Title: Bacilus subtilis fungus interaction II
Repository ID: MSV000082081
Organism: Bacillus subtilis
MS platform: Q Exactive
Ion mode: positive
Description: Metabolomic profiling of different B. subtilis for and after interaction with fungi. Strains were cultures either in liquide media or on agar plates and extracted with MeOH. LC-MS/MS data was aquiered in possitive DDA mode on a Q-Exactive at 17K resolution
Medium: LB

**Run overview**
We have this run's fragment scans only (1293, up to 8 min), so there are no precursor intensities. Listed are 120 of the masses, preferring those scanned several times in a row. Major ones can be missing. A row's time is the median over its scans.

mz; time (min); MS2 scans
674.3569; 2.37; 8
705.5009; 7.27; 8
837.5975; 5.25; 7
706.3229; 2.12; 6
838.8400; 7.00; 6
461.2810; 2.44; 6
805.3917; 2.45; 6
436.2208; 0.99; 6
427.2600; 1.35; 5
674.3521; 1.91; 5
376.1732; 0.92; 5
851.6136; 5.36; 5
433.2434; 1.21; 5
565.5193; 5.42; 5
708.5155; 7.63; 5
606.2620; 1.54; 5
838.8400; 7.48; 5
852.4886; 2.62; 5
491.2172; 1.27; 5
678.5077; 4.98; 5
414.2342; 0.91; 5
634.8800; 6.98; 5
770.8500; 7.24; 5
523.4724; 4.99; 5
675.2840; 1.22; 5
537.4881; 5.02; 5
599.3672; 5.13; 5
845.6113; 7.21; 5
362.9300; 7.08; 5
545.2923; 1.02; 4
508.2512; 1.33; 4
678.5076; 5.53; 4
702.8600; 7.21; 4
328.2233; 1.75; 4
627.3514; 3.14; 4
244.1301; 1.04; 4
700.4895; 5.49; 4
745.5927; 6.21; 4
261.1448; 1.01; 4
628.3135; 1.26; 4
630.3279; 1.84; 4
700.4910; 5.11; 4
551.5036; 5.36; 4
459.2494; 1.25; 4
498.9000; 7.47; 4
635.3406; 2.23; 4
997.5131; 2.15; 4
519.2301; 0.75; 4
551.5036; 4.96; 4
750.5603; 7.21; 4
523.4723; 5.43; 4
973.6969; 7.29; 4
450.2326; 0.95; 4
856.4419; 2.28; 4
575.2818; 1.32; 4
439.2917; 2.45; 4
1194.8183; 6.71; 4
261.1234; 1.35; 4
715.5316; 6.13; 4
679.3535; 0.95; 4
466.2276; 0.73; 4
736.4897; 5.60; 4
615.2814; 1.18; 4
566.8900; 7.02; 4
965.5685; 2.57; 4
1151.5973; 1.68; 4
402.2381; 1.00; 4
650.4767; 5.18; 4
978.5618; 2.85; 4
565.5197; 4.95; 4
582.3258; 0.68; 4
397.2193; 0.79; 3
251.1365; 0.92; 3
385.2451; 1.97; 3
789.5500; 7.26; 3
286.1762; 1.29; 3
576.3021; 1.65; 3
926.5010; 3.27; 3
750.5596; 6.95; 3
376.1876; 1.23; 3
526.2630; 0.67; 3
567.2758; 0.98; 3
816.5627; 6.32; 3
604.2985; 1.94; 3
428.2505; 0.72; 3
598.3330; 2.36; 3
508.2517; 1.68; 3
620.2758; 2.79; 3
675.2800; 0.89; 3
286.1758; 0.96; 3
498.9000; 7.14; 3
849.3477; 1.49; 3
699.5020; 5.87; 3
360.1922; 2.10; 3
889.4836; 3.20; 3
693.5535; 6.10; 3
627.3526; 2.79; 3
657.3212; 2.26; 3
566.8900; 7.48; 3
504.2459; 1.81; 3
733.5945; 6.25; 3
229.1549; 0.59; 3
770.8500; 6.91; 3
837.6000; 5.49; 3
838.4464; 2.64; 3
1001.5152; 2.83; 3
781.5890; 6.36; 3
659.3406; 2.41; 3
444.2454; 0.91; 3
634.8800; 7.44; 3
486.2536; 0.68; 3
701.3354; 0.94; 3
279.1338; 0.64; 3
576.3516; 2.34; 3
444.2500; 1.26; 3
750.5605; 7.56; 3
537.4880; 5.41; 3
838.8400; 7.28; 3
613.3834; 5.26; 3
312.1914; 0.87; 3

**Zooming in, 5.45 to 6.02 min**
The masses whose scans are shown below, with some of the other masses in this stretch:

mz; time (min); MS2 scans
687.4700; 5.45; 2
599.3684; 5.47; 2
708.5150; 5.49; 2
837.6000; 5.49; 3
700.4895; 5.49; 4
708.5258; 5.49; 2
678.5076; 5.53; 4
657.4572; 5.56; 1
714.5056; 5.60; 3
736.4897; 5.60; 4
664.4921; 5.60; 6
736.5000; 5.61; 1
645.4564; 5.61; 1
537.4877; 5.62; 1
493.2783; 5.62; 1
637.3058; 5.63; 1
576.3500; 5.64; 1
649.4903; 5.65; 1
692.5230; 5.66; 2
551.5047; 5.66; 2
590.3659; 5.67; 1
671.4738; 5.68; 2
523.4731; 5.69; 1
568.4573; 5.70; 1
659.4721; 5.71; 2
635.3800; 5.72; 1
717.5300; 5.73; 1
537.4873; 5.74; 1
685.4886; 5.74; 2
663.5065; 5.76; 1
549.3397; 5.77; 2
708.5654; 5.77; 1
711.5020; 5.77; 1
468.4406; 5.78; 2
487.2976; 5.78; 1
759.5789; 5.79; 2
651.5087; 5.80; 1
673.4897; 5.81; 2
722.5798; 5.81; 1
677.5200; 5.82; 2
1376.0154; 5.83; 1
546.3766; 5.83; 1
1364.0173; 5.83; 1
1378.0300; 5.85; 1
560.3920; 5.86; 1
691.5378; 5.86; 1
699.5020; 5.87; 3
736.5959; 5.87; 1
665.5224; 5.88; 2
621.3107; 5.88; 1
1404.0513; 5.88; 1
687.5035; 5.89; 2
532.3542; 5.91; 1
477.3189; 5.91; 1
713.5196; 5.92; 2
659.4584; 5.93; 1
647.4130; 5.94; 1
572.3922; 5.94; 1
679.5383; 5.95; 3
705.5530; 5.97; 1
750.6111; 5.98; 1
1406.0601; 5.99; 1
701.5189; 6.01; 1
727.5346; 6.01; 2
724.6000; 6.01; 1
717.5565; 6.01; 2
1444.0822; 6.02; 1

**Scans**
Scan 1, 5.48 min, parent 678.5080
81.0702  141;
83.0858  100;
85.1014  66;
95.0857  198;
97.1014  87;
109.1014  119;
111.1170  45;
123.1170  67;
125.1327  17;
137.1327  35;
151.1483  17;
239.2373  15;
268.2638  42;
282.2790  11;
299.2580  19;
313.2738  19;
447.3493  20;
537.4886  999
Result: [M+H]+ of PE 31:0, C36H72NO8P (rule-based lipid annotation).
Annotated peaks:
81.0702 C6H9+
83.0858 C6H11+
85.1014 C6H13+
95.0857 C7H11+
97.1014 C7H13+
109.1014 C8H13+
111.1170 C8H15+
123.1170 C9H15+
268.2638 C17H34NO+
537.4886 C34H65O4+

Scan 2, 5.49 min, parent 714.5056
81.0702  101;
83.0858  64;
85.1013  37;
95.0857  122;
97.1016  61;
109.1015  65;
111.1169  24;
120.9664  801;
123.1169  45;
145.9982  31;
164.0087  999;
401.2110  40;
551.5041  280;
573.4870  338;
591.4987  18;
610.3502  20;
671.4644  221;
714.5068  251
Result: Likely formula C37H74NO8P ([M+Na]+, ion C37H74NNaO8P+). Confidence 0.97. Class: Glycerophospholipids.
Annotated peaks:
81.0702 C6H9+
83.0858 C6H11+
95.0857 C7H11+
97.1016 C7H13+
109.1015 C8H13+
123.1169 C9H15+
164.0087 C2H8NNaO4P+
573.4870 C35H66NaO4+
671.4644 C35H69NaO8P+ (loss of C2H5N)
714.5068 C37H74NNaO8P+ (precursor)

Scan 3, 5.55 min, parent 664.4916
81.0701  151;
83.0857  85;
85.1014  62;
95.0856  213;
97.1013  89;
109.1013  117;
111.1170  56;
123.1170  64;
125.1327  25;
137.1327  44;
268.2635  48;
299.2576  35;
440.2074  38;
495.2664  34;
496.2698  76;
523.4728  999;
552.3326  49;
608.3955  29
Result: Fragments are those of a phosphatidylethanolamine. Mass fits PE 30:0, C35H70NO8P, as [M+H]+.
Annotated peaks:
81.0701 C6H9+
83.0857 C6H11+
85.1014 C6H13+
95.0856 C7H11+
97.1013 C7H13+
109.1013 C8H13+
111.1170 C8H15+
123.1170 C9H15+
137.1327 C10H17+
268.2635 C17H34NO+
523.4728 C33H63O4+

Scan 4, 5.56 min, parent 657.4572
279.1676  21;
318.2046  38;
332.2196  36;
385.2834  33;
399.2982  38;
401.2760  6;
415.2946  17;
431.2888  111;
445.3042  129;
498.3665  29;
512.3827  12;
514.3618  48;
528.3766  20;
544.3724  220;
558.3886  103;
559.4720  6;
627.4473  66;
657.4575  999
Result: Likely formula C35H62N4O6 ([M+Na]+, ion C35H62N4NaO6+). Confidence 0.80.
Annotated peaks:
498.3665 C28H49N3NaO3+
514.3618 C28H49N3NaO4+
528.3766 C29H51N3NaO4+
627.4473 C34H60N4NaO5+ (loss of CH2O)
657.4575 C35H62N4NaO6+ (precursor)

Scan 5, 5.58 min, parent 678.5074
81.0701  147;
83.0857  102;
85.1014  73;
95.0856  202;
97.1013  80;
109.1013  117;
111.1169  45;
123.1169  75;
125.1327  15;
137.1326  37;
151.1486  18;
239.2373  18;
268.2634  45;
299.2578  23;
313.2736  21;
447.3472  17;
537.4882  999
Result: Fragments are those of a phosphatidylethanolamine. Mass fits PE 31:0, C36H72NO8P, as [M+H]+. Sum composition; the individual chains are not resolved.
Annotated peaks:
81.0701 C6H9+
83.0857 C6H11+
85.1014 C6H13+
95.0856 C7H11+
97.1013 C7H13+
109.1013 C8H13+
111.1169 C8H15+
123.1169 C9H15+
268.2634 C17H34NO+
537.4882 C34H65O4+

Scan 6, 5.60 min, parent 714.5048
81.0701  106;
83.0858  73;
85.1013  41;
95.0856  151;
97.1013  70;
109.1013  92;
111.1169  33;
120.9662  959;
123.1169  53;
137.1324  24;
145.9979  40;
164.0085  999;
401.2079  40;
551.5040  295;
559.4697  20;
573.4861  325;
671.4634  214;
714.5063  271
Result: Likely formula C37H74NO8P ([M+Na]+, ion C37H74NNaO8P+). Confidence 0.97. Class: Glycerophospholipids.
Annotated peaks:
81.0701 C6H9+
83.0858 C6H11+
85.1013 C6H13+
95.0856 C7H11+
97.1013 C7H13+
109.1013 C8H13+
123.1169 C9H15+
145.9979 C2H6NNaO3P+
164.0085 C2H8NNaO4P+
401.2079 C18H35NaO6P+
573.4861 C35H66NaO4+
671.4634 C35H69NaO8P+ (loss of C2H5N)
714.5063 C37H74NNaO8P+ (precursor)

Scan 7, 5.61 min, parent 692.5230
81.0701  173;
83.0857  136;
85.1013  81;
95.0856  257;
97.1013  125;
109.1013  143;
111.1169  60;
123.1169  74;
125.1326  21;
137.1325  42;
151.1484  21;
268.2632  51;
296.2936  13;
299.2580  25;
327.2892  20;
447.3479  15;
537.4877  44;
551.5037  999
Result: Fragments are those of a phosphatidylethanolamine. Mass fits PE 32:0, C37H74NO8P, as [M+H]+.
Annotated peaks:
81.0701 C6H9+
83.0857 C6H11+
85.1013 C6H13+
95.0856 C7H11+
97.1013 C7H13+
109.1013 C8H13+
111.1169 C8H15+
123.1169 C9H15+
137.1325 C10H17+
268.2632 C17H34NO+
537.4877 C34H65O4+
551.5037 C35H67O4+

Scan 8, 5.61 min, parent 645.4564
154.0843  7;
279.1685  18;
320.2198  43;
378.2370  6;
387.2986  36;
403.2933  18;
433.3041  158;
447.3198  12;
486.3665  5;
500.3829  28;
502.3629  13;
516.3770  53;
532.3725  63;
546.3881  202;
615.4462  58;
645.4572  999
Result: Likely formula C34H62N4O6 ([M+Na]+, ion C34H62N4NaO6+). Confidence 0.88.
Annotated peaks:
279.1685 C13H24N2NaO3+
516.3770 C28H51N3NaO4+
615.4462 C33H60N4NaO5+ (loss of CH2O)
645.4572 C34H62N4NaO6+ (precursor)

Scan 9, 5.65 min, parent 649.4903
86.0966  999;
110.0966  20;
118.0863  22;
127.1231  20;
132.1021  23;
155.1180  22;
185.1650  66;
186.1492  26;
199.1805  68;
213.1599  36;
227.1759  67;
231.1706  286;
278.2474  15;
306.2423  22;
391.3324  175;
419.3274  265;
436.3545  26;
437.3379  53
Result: Likely formula C36H64N4O6 ([M+H]+, ion C36H65N4O6+). Confidence 0.75. Class: Peptidomimetics.
Annotated peaks:
86.0966 C5H12N+
185.1650 C10H21N2O+
199.1805 C11H23N2O+
227.1759 C12H23N2O2+
231.1706 C11H23N2O3+
391.3324 C24H43N2O2+
419.3274 C25H43N2O3+
437.3379 C25H45N2O4+

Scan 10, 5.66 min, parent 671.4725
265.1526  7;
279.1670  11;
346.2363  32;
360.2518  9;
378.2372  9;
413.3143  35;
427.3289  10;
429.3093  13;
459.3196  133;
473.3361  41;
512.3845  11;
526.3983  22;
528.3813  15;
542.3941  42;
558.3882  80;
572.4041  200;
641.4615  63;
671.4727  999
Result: Appears at about the same time as scan 9, and together they fit one molecule, C36H64N4O6, as [M+H]+ there and [M+Na]+ here. The ion is then C36H64N4NaO6+.
Annotated peaks:
346.2363 C19H33NNaO3+
378.2372 C18H33N3NaO4+
641.4615 C35H62N4NaO5+ (loss of CH2O)
671.4727 C36H64N4NaO6+ (precursor)

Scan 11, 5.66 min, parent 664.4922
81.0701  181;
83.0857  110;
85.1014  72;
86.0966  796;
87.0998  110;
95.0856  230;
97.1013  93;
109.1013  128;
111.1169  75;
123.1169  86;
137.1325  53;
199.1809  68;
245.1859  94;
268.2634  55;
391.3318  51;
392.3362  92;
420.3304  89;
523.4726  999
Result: Level 3: PE 30:0 | C35H70NO8P | [M+H]+.
Annotated peaks:
81.0701 C6H9+
83.0857 C6H11+
85.1014 C6H13+
95.0856 C7H11+
97.1013 C7H13+
109.1013 C8H13+
111.1169 C8H15+
123.1169 C9H15+
137.1325 C10H17+
268.2634 C17H34NO+
392.3362 C21H46NO5+
523.4726 C33H63O4+

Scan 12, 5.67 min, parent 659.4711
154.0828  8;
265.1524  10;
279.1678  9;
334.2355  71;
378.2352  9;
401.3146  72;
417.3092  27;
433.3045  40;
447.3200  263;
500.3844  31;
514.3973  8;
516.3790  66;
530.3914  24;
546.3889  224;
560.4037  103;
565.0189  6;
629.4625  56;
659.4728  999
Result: Likely formula C35H64N4O6 ([M+Na]+, ion C35H64N4NaO6+). This scan alone may not settle the call. Confidence 0.71.
Annotated peaks:
530.3914 C29H53N3NaO4+
629.4625 C34H62N4NaO5+ (loss of CH2O)
659.4728 C35H64N4NaO6+ (precursor)

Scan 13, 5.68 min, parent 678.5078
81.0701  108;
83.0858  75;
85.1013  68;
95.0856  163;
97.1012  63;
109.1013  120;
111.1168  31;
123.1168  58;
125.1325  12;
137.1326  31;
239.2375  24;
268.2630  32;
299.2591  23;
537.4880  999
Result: PE 31:0, C36H72NO8P, [M+H]+; phosphatidylethanolamine by its class-specific fragments.
Annotated peaks:
81.0701 C6H9+
83.0858 C6H11+
85.1013 C6H13+
95.0856 C7H11+
97.1012 C7H13+
109.1013 C8H13+
123.1168 C9H15+
537.4880 C34H65O4+

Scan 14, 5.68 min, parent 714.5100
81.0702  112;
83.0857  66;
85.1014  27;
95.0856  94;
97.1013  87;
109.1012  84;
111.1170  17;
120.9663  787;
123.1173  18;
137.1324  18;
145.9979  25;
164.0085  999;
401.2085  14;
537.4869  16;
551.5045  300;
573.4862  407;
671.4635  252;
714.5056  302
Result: Likely formula C37H74NO8P ([M+Na]+, ion C37H74NNaO8P+). Confidence 0.97. Class: Glycerophospholipids.
Annotated peaks:
81.0702 C6H9+
83.0857 C6H11+
95.0856 C7H11+
97.1013 C7H13+
109.1012 C8H13+
164.0085 C2H8NNaO4P+
573.4862 C35H66NaO4+
671.4635 C35H69NaO8P+ (loss of C2H5N)
714.5056 C37H74NNaO8P+ (precursor)

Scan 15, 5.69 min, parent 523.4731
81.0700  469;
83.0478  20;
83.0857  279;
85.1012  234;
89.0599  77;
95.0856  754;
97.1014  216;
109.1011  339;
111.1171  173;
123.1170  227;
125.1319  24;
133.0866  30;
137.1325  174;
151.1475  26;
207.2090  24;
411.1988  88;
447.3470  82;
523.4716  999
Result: Tentative composition C33H63O4+. Confidence 0.66.
Annotated peaks:
81.0700 C6H9+
83.0857 C6H11+
85.1012 C6H13+
95.0856 C7H11+
97.1014 C7H13+
109.1011 C8H13+
111.1171 C8H15+
123.1170 C9H15+
137.1325 C10H17+
523.4716 C33H63O4+ (precursor)

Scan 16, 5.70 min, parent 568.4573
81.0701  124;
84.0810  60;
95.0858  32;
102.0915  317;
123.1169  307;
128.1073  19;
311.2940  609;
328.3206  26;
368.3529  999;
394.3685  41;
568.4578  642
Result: The ion is C33H62NO6+. Confidence 0.99.
Annotated peaks:
81.0701 C6H9+
84.0810 C5H10N+
102.0915 C5H12NO+
123.1169 C9H15+
311.2940 C20H39O2+
368.3529 C23H46NO2+
394.3685 C25H48NO2+
568.4578 C33H62NO6+ (precursor)

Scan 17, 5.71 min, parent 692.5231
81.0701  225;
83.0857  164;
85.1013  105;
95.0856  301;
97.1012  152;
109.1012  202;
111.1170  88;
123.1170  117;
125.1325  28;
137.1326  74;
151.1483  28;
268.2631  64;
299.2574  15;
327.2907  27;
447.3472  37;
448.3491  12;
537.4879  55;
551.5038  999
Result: Lipid: PE 32:0 (C37H74NO8P, [M+H]+).
Annotated peaks:
81.0701 C6H9+
83.0857 C6H11+
85.1013 C6H13+
95.0856 C7H11+
97.1012 C7H13+
109.1012 C8H13+
111.1170 C8H15+
123.1170 C9H15+
137.1326 C10H17+
268.2631 C17H34NO+
537.4879 C34H65O4+
551.5038 C35H67O4+

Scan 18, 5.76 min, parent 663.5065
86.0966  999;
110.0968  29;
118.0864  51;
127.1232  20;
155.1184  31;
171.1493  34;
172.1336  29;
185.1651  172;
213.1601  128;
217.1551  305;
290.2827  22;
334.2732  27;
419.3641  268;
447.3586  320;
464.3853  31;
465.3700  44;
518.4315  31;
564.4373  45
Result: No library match. Candidate ion formulas, none certain: C35H72N2O7P+ 0.29. Low-mass fragments fit 118.0864 C5H12NO2+, 86.0966 C5H12N+. Often a marker: 86.0966 (leucine or isoleucine immonium); isomers are possible.

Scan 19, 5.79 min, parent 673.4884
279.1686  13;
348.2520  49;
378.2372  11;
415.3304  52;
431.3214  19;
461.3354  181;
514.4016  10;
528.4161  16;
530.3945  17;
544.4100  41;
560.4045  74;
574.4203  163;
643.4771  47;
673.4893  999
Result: Tentative composition C36H66N4NaO6+. Confidence 0.51.
Annotated peaks:
279.1686 C13H24N2NaO3+
378.2372 C18H33N3NaO4+
643.4771 C35H64N4NaO5+ (loss of CH2O)
673.4893 C36H66N4NaO6+ (precursor)

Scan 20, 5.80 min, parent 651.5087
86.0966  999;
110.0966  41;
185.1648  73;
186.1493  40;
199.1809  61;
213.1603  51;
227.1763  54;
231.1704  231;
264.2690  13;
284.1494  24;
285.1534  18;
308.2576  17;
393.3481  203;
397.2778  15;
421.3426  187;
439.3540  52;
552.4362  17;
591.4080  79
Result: Likely formula C36H66N4O6 ([M+H]+, ion C36H67N4O6+). Confidence 0.86.
Annotated peaks:
86.0966 C5H12N+
110.0966 C7H12N+
185.1648 C10H21N2O+
199.1809 C11H23N2O+
213.1603 C11H21N2O2+
227.1763 C12H23N2O2+
231.1704 C11H23N2O3+
393.3481 C24H45N2O2+
421.3426 C25H45N2O3+
439.3540 C25H47N2O4+

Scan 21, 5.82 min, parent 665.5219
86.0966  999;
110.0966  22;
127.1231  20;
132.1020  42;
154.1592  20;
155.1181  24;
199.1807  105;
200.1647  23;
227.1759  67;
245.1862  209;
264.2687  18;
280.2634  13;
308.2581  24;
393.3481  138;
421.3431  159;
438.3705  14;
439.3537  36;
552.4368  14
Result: Likely formula C37H68N4O6 ([M+H]+, ion C37H69N4O6+). Confidence 0.94.
Annotated peaks:
86.0966 C5H12N+
132.1020 C6H14NO2+
199.1807 C11H23N2O+
227.1759 C12H23N2O2+
245.1862 C12H25N2O3+
393.3481 C24H45N2O2+
421.3431 C25H45N2O3+

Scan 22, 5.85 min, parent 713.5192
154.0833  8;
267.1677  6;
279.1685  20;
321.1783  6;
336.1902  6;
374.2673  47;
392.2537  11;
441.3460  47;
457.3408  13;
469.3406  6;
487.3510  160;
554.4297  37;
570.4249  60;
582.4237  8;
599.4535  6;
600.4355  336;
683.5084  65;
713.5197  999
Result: Tentative composition C39H70N4NaO6+. Another ion of the same compound would help confirm this. Confidence 0.75.
Annotated peaks:
279.1685 C13H24N2NaO3+
683.5084 C38H68N4NaO5+ (loss of CH2O)
713.5197 C39H70N4NaO6+ (precursor)

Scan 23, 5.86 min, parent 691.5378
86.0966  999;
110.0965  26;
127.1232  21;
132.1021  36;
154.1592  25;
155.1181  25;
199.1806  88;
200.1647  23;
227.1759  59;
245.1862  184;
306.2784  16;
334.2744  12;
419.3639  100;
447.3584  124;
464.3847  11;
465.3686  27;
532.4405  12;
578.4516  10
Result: Tentative composition C39H71N4O6+. Confidence 0.76.
Annotated peaks:
86.0966 C5H12N+
199.1806 C11H23N2O+
227.1759 C12H23N2O2+
245.1862 C12H25N2O3+
419.3639 C26H47N2O2+
447.3584 C27H47N2O3+

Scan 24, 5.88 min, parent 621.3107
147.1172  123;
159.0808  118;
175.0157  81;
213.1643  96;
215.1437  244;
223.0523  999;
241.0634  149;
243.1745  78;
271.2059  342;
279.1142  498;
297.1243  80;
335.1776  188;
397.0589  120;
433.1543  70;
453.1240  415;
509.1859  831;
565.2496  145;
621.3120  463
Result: Likely formula C33H50O7P2 ([M+H]+, ion C33H51O7P2+). Confidence 0.95. Class: Benzene and substituted derivatives.
Annotated peaks:
147.1172 C11H15+
159.0808 C11H11O+
175.0157 C6H8O4P+
213.1643 C16H21+
215.1437 C15H19O+
223.0523 C11H12O3P+
241.0634 C11H14O4P+
243.1745 C17H23O+
271.2059 C19H27O+
279.1142 C15H20O3P+
297.1243 C15H22O4P+
335.1776 C19H28O3P+
397.0589 C17H19O7P2+
433.1543 C19H31O7P2+
453.1240 C21H27O7P2+
509.1859 C25H35O7P2+
565.2496 C29H43O7P2+ (loss of C4H8)
621.3120 C33H51O7P2+ (precursor)

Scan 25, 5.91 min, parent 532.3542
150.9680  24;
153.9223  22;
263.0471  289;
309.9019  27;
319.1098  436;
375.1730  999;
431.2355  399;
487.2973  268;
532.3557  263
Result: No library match. Candidate ion formulas, none certain: C31H51NO4P+ 0.15. Mass differences fit C2H7N to 487.2973.

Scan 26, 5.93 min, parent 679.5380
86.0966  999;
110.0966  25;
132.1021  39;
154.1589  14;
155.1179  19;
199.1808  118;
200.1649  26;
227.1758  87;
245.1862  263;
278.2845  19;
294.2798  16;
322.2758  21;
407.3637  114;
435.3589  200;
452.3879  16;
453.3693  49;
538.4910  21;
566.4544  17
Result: Likely formula C38H70N4O6 ([M+H]+, ion C38H71N4O6+). Confidence 0.78.
Annotated peaks:
86.0966 C5H12N+
199.1808 C11H23N2O+
227.1758 C12H23N2O2+
245.1862 C12H25N2O3+
407.3637 C25H47N2O2+
435.3589 C26H47N2O3+
453.3693 C26H49N2O4+
Ranked candidates for C38H70N4O6 [M+H]+:
CCCCCCCCCCCC1CC(=O)NC(CC(C)C)C(=O)NC(CC(C)C)C(=O)NC(CC(C)C)C(=O)NC(CC(C)C)C(=O)O1 (in silico) 0.12
CCCCCCCCCCCC1CC(=O)NC(CC(C)C)C(=O)NC(CC(C)C)C(=O)NC(CC(C)C)C(=O)NC(C(C)CC)C(=O)O1 (in silico) 0.05
not listed 0.83

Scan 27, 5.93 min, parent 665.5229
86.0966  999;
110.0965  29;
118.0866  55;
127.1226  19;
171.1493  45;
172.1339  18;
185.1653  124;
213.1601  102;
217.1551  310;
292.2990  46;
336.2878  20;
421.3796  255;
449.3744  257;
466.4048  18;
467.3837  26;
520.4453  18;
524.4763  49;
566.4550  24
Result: Tentative composition C37H69N4O6+. Confidence 0.90.
Annotated peaks:
86.0966 C5H12N+
118.0866 C5H12NO2+
171.1493 C9H19N2O+
185.1653 C10H21N2O+
213.1601 C11H21N2O2+
217.1551 C10H21N2O3+
292.2990 C20H38N+
421.3796 C26H49N2O2+
449.3744 C27H49N2O3+

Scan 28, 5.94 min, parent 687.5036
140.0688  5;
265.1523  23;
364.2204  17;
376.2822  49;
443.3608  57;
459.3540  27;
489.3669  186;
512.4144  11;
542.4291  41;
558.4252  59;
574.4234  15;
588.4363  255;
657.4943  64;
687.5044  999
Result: Elutes with scan 21, and together they fit one molecule, C37H68N4O6, as [M+H]+ there and [M+Na]+ here. That would make the ion C37H68N4NaO6+.
Annotated peaks:
364.2204 C17H31N3NaO4+
542.4291 C31H57N3NaO3+
657.4943 C36H66N4NaO5+ (loss of CH2O)
687.5044 C37H68N4NaO6+ (precursor)

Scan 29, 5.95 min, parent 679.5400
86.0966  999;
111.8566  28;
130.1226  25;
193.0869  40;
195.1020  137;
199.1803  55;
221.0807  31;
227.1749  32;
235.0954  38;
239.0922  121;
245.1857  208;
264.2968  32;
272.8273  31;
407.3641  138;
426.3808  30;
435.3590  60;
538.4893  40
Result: Likely formula C38H70N4O6 ([M+H]+, ion C38H71N4O6+). Confidence 0.76.
Annotated peaks:
86.0966 C5H12N+
195.1020 C11H15O3+
199.1803 C11H23N2O+
245.1857 C12H25N2O3+
407.3641 C25H47N2O2+
435.3590 C26H47N2O3+
Ranked candidates for C38H70N4O6 [M+H]+:
CCCCCCCCCCCC1CC(=O)NC(CC(C)C)C(=O)NC(CC(C)C)C(=O)NC(CC(C)C)C(=O)NC(CC(C)C)C(=O)O1 (in silico) 0.12
CCCCCCCCCCCC1CC(=O)NC(CC(C)C)C(=O)NC(CC(C)C)C(=O)NC(CC(C)C)C(=O)NC(C(C)CC)C(=O)O1 (in silico) 0.05
not listed 0.83

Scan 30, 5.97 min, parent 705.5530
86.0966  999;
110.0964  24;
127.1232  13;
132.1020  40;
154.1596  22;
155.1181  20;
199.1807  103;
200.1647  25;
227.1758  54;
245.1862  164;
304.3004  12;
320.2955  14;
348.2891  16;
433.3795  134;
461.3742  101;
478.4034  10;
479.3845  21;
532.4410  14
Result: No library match. Candidate ion formulas, none certain: C38H78N2O7P+ 0.48. Low-mass fragments fit 86.0966 C5H12N+. Often a marker: 86.0966 (leucine or isoleucine immonium); isomers are possible.

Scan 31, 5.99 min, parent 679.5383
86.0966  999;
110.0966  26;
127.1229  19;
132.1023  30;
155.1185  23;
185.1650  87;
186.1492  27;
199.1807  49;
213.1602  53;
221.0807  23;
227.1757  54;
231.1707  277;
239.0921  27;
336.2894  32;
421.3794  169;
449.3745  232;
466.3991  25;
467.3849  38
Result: Tentative composition C38H71N4O6+. Confidence 0.80.
Annotated peaks:
86.0966 C5H12N+
185.1650 C10H21N2O+
199.1807 C11H23N2O+
213.1602 C11H21N2O2+
227.1757 C12H23N2O2+
231.1707 C11H23N2O3+
421.3794 C26H49N2O2+
449.3745 C27H49N2O3+

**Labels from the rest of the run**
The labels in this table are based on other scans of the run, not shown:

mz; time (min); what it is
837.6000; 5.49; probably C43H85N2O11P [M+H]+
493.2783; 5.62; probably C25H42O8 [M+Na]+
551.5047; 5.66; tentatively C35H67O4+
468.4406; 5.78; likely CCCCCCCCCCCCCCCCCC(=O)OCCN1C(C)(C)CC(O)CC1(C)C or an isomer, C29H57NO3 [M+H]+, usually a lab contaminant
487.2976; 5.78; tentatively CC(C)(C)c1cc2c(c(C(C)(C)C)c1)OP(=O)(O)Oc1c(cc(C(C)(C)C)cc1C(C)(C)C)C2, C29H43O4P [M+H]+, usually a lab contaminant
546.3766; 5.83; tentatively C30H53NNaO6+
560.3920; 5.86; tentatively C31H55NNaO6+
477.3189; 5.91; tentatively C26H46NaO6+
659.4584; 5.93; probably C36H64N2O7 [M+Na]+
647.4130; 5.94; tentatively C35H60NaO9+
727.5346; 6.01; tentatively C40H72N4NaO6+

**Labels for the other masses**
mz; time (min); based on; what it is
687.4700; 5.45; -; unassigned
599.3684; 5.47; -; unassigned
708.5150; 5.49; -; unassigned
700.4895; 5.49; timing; probably [M+Na]+ of the molecule that gives 678.5076 (PE 31:0)
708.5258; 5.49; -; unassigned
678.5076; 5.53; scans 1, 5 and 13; PE 31:0, C36H72NO8P [M+H]+
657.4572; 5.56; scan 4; probably C35H62N4O6 [M+Na]+
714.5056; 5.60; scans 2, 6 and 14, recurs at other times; probably C37H74NO8P [M+Na]+ (perhaps background, or a peak's tail)
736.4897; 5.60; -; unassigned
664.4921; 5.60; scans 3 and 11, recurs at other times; PE 30:0, C35H70NO8P [M+H]+ (perhaps background, or a peak's tail)
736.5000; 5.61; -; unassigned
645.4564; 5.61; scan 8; probably C34H62N4O6 [M+Na]+
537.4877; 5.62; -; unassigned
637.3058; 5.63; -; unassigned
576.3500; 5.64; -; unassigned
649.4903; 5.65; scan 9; probably C36H64N4O6 [M+H]+
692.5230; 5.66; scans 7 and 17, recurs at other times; PE 32:0, C37H74NO8P [M+H]+ (perhaps background, or a peak's tail)
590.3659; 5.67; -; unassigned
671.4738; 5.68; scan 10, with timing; probably [M+Na]+ of the molecule that gives 649.4903 (C36H64N4O6)
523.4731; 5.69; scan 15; tentatively C33H63O4+
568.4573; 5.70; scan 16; C33H62NO6+
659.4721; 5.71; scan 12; probably C35H64N4O6 [M+Na]+
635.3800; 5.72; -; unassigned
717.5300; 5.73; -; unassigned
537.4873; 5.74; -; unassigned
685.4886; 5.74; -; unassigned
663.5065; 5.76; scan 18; unassigned
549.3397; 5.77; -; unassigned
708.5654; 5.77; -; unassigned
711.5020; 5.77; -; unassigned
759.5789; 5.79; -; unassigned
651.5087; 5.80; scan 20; probably C36H66N4O6 [M+H]+
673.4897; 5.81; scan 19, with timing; probably [M+Na]+ of the molecule that gives 651.5087 (C36H66N4O6)
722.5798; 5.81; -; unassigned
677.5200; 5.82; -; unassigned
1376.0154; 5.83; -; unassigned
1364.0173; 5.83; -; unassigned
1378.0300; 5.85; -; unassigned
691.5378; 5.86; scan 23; tentatively C39H71N4O6+
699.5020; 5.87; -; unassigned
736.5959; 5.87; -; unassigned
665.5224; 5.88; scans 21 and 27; probably C37H68N4O6 [M+H]+
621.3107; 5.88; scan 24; probably C33H50O7P2 [M+H]+
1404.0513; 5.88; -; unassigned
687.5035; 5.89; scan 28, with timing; probably [M+Na]+ of the molecule that gives 665.5224 (C37H68N4O6)
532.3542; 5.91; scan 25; unassigned
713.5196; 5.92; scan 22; tentatively C39H70N4NaO6+
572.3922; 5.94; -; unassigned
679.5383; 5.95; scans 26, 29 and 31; probably C38H70N4O6 [M+H]+
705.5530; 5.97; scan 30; unassigned
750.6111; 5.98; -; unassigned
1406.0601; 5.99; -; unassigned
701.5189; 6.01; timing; probably [M+Na]+ of the molecule that gives 679.5383 (C38H70N4O6)
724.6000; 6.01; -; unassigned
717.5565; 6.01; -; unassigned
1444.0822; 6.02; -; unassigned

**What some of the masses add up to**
- At 5.53 min, 2 masses probably come from one molecule, PE 31:0 (C36H72NO8P): 678.5076 [M+H]+ and 700.4895 [M+Na]+.
- At 5.65 min, 2 masses probably come from one molecule, C36H64N4O6: 649.4903 [M+H]+ and 671.4738 [M+Na]+.
- At 5.80 min, 2 masses probably come from one molecule, C36H66N4O6: 651.5087 [M+H]+ and 673.4897 [M+Na]+.
- At 5.88 min, 2 masses probably come from one molecule, C37H68N4O6: 665.5224 [M+H]+ and 687.5035 [M+Na]+.
- At 5.95 min, 2 masses probably come from one molecule, C38H70N4O6: 679.5383 [M+H]+ and 701.5189 [M+Na]+.